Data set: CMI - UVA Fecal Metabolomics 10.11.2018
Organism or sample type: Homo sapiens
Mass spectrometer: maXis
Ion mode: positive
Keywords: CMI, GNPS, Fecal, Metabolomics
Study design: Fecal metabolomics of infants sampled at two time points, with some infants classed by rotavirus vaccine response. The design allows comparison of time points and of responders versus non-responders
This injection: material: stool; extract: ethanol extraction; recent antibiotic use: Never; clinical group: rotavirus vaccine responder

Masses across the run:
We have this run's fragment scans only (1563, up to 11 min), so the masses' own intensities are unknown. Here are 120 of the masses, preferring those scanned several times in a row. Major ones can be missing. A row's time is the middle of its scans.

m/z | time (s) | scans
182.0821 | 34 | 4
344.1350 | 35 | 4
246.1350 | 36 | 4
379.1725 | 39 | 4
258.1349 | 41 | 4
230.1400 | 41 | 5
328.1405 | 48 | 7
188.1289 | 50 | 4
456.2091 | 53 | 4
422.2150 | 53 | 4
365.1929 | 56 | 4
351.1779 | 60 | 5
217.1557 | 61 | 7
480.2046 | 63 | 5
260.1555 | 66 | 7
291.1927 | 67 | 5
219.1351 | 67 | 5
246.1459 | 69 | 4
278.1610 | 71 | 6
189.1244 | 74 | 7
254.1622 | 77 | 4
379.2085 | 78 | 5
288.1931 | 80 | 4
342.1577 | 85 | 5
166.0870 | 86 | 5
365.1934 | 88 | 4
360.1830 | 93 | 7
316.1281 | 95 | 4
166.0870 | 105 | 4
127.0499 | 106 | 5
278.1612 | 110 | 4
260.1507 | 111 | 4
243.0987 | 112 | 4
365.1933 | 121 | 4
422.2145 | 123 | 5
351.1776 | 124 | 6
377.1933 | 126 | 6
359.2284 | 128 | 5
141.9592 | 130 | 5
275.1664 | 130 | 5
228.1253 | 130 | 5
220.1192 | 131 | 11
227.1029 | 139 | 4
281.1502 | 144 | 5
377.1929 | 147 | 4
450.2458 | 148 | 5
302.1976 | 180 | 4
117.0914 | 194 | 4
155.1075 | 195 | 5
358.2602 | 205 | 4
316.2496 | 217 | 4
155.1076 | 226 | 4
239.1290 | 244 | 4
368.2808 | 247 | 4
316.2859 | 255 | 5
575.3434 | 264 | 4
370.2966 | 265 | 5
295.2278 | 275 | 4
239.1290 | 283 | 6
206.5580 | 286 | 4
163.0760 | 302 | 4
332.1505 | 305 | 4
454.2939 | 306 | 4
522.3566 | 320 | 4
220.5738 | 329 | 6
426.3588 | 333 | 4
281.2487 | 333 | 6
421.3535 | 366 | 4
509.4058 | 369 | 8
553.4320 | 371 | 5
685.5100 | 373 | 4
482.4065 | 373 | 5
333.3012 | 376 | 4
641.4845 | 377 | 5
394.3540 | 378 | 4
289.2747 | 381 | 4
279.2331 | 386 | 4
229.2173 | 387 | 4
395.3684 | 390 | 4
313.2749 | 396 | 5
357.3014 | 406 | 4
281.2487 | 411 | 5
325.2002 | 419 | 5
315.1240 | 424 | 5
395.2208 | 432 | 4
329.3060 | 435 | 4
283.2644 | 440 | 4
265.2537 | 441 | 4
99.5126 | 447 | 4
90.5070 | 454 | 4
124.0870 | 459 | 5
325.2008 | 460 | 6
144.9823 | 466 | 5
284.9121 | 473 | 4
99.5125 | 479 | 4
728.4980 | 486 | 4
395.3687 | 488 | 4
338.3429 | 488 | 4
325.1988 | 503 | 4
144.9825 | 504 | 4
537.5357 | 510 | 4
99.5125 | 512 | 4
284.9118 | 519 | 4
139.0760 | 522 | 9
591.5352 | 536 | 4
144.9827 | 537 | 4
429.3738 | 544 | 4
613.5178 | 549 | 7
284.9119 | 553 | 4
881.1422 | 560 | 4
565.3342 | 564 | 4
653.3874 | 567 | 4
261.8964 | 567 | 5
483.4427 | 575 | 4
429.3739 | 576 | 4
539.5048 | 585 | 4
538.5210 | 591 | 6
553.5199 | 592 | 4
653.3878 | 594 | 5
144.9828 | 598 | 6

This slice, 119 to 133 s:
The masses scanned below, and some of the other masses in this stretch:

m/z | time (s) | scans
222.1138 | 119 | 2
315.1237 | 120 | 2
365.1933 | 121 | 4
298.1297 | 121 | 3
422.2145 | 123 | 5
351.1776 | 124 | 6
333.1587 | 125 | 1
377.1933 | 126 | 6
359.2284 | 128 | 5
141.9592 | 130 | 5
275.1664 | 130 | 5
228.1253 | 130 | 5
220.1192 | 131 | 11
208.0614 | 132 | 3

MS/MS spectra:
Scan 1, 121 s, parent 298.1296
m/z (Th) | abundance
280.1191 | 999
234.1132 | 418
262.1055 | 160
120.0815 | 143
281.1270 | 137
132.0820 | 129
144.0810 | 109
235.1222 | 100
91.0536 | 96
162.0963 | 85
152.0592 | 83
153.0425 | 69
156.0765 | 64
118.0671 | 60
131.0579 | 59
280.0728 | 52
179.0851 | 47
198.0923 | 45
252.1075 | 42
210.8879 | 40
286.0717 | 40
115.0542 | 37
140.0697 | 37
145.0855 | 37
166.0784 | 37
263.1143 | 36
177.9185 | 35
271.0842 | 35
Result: Ion C14H20NO6+, likely [M+H]+ of C14H19NO6; structure open. Confidence 0.93.
Chance of each structure for C14H19NO6 [M+H]+: O=C(O)C(Cc1ccccc1)NCC1(O)OCC(O)C1O (22%) | O=C(O)C(Cc1ccccc1)NCC(=O)C(O)C(O)CO (10%) | not listed (68%)

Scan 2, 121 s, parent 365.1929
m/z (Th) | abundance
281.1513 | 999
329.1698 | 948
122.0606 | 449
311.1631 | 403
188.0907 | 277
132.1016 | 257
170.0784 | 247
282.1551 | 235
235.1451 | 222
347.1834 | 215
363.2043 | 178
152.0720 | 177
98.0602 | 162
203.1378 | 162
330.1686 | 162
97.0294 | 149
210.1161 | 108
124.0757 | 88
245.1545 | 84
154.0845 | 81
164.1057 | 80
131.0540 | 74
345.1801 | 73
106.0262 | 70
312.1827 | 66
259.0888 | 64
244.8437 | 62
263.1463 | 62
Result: Ion C15H29N2O8+, likely [M+H]+ of C15H28N2O8; structure open. Confidence 0.92.

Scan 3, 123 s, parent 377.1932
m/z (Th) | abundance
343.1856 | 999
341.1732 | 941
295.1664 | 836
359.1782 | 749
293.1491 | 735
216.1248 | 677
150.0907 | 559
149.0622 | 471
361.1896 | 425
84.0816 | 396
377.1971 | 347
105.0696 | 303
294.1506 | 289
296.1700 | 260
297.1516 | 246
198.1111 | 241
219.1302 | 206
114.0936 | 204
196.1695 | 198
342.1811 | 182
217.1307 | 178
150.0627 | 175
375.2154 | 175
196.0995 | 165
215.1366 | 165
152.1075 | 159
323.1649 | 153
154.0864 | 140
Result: Ion formula probably C16H29N2O8+. This spectrum alone may not be enough to confirm it.

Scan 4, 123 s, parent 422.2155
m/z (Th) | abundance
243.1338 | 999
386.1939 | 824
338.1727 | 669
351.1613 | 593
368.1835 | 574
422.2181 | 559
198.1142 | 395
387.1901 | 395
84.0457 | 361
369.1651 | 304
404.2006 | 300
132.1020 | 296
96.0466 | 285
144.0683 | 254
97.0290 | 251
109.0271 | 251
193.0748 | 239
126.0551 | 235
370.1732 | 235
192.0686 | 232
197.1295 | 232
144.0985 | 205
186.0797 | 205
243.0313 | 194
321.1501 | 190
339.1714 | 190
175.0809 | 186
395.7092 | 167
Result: Neutral losses: 2 H2O to 386.1939, 3 H2O to 368.1835. Low-mass fragments fit 84.0457 C4H6NO+. Possible markers: 84.0457 (glutamate or glutamine fragment).

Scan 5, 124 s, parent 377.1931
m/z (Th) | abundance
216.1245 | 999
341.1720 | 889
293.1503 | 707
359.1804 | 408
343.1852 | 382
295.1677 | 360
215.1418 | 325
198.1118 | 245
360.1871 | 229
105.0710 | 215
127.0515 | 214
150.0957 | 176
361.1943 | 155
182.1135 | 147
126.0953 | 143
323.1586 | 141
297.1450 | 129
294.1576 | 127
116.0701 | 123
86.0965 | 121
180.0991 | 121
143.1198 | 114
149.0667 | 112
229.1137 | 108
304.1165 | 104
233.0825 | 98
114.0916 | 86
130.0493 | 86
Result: Ion formula probably C16H29N2O8+. This spectrum alone may not be enough to confirm it. Confidence 0.59.

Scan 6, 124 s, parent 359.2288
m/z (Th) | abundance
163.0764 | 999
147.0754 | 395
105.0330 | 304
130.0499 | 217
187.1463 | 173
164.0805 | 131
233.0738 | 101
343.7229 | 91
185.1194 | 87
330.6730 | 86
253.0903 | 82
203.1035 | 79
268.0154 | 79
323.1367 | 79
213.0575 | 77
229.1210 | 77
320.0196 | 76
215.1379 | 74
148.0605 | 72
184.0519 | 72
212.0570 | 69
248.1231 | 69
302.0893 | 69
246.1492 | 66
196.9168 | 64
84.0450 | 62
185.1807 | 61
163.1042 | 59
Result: Low-mass fragments fit 130.0499 C5H8NO3+, 84.0450 C4H6NO+.

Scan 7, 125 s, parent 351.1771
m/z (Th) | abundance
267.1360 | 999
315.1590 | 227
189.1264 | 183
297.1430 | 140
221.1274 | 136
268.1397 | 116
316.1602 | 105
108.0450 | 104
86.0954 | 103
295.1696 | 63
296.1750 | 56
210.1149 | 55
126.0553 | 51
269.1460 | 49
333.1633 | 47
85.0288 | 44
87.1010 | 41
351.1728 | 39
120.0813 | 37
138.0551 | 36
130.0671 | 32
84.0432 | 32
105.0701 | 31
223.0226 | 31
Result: Fragment formulas: 267.1360 C13H19N2O4+, 126.0553 C6H8NO2+, 108.0450 C6H6NO+, 85.0288 C4H5O2+. Ion C14H27N2O8+, likely [M+H]+ of C14H26N2O8; structure open. Confidence 0.94.

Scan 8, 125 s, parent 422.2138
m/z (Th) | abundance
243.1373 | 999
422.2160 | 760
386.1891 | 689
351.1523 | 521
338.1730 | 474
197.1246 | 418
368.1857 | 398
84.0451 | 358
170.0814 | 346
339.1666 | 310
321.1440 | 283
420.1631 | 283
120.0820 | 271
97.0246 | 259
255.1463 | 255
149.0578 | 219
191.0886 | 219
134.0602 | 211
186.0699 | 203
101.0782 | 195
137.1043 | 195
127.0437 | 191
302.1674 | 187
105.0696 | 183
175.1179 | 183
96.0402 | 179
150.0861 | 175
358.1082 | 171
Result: Low-mass fragments fit 120.0820 C8H10N+, 105.0696 C8H9+, 84.0451 C4H6NO+. Possible markers: 120.0820 (phenylalanine immonium), 84.0451 (glutamate or glutamine fragment).

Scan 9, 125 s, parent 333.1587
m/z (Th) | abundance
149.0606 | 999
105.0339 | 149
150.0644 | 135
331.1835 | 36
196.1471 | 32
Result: Formula candidates: C14H26N2O5P+ 0.13.

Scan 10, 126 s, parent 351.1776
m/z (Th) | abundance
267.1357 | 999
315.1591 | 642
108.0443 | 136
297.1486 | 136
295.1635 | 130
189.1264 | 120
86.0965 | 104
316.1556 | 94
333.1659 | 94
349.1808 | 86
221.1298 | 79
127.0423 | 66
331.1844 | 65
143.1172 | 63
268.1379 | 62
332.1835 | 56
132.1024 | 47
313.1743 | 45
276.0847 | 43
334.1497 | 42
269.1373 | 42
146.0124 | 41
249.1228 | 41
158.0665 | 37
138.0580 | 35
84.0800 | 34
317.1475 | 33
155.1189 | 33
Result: Ion C14H27N2O8+, likely [M+H]+ of C14H26N2O8; structure open. Confidence 0.92. Class: Carboxylic acids and derivatives. A better scan would help confirm this.

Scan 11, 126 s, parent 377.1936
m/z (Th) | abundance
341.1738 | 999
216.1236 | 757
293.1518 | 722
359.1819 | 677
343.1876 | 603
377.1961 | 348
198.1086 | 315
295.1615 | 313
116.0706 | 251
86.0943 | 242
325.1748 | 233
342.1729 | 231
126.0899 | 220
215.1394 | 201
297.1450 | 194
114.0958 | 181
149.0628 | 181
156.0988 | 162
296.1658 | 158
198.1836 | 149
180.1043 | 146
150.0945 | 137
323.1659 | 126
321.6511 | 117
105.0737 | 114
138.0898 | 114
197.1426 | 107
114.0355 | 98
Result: Ion formula probably C16H29N2O8+. This spectrum alone may not be enough to confirm it. Confidence 0.60.

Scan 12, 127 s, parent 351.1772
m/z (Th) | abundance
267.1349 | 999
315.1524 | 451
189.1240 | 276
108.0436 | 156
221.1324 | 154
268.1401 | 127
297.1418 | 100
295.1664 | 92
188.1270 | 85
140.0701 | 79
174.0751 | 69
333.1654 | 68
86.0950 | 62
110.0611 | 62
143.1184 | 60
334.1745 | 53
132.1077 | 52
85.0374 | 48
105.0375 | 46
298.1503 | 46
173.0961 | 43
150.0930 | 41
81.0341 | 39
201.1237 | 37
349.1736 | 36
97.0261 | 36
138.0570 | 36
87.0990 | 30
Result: Peaks explained: 267.1349 C13H19N2O4+, 189.1240 C8H17N2O3+, 140.0701 C7H10NO2+. Ion C14H27N2O8+, likely [M+H]+ of C14H26N2O8; structure open. Confidence 0.93.

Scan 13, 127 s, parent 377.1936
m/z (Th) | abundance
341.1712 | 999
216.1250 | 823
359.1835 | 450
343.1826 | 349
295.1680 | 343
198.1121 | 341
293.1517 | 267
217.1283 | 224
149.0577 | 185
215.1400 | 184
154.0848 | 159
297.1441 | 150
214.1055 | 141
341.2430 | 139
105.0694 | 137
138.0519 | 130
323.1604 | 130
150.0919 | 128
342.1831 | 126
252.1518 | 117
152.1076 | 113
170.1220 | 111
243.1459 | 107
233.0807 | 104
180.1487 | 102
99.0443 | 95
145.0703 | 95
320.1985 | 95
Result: Ion formula probably C16H29N2O8+. This spectrum alone may not be enough to confirm it. Confidence 0.50.

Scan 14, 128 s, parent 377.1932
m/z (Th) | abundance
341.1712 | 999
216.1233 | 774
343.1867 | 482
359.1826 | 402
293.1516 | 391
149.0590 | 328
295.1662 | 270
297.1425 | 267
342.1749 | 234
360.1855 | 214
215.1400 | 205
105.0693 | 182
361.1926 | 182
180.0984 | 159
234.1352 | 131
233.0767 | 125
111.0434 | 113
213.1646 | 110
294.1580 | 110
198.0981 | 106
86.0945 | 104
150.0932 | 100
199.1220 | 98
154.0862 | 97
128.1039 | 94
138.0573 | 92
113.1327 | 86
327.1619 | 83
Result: Ion formula probably C16H29N2O8+. This spectrum alone may not be enough to confirm it. Confidence 0.62.

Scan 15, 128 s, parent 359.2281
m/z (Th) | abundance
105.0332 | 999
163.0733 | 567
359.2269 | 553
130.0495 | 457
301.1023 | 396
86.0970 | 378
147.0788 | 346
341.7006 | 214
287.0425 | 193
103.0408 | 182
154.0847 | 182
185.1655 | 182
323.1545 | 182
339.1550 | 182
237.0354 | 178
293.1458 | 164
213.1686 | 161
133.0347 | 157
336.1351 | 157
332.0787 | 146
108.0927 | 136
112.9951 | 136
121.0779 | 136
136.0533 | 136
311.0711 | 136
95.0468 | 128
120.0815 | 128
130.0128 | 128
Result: Neutral losses: C6H10O4 to 213.1686. Low-mass fragments fit 120.0815 C8H10N+, 86.0970 C5H12N+. Possible markers: 86.0970 (leucine or isoleucine immonium).

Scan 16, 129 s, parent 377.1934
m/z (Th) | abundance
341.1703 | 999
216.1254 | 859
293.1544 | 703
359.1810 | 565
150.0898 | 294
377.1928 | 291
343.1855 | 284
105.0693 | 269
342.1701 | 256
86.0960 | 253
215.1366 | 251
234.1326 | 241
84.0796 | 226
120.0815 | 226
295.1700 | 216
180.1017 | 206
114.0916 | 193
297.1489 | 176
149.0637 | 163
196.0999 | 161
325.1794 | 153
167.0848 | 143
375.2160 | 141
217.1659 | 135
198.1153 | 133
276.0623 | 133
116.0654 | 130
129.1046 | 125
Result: Ion formula probably C16H29N2O8+. This spectrum alone may not be enough to confirm it.

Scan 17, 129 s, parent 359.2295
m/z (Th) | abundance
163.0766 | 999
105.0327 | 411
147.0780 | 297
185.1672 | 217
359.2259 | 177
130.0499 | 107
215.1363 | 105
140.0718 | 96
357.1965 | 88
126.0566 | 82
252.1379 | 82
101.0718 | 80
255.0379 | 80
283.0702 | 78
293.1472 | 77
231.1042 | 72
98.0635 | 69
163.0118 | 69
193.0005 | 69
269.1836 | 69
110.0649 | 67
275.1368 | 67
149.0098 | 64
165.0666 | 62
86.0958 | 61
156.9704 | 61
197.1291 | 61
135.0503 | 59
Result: Low-mass fragments fit 140.0718 C7H10NO2+, 130.0499 C5H8NO3+, 101.0718 C4H9N2O+, 86.0958 C5H12N+.

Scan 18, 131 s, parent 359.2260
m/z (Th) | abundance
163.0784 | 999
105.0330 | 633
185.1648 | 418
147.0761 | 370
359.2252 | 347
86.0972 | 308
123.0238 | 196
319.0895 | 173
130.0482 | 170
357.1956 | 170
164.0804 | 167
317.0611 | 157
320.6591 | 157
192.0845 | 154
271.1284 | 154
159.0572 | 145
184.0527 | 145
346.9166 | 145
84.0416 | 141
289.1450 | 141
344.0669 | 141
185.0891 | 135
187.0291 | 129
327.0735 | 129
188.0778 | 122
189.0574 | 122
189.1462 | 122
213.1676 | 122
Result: Neutral losses: C6H10O4 to 213.1676. Low-mass fragments fit 147.0761 C5H11N2O3+, 86.0972 C5H12N+. Possible markers: 86.0972 (leucine or isoleucine immonium).

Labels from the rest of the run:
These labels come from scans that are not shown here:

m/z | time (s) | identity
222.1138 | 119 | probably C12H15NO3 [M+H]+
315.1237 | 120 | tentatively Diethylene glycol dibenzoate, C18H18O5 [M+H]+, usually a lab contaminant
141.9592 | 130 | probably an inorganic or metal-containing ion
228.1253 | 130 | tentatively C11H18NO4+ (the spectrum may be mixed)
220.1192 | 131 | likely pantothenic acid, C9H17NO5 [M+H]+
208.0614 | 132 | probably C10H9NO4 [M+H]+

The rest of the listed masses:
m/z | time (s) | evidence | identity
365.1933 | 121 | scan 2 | probably C15H28N2O8 [M+H]+
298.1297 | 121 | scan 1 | probably C14H19NO6 [M+H]+
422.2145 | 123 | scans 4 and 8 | unlabelled
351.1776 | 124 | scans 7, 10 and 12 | probably C14H26N2O8 [M+H]+
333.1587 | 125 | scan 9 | unlabelled
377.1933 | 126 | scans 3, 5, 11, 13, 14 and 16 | tentatively C16H29N2O8+
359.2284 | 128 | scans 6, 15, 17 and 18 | unlabelled
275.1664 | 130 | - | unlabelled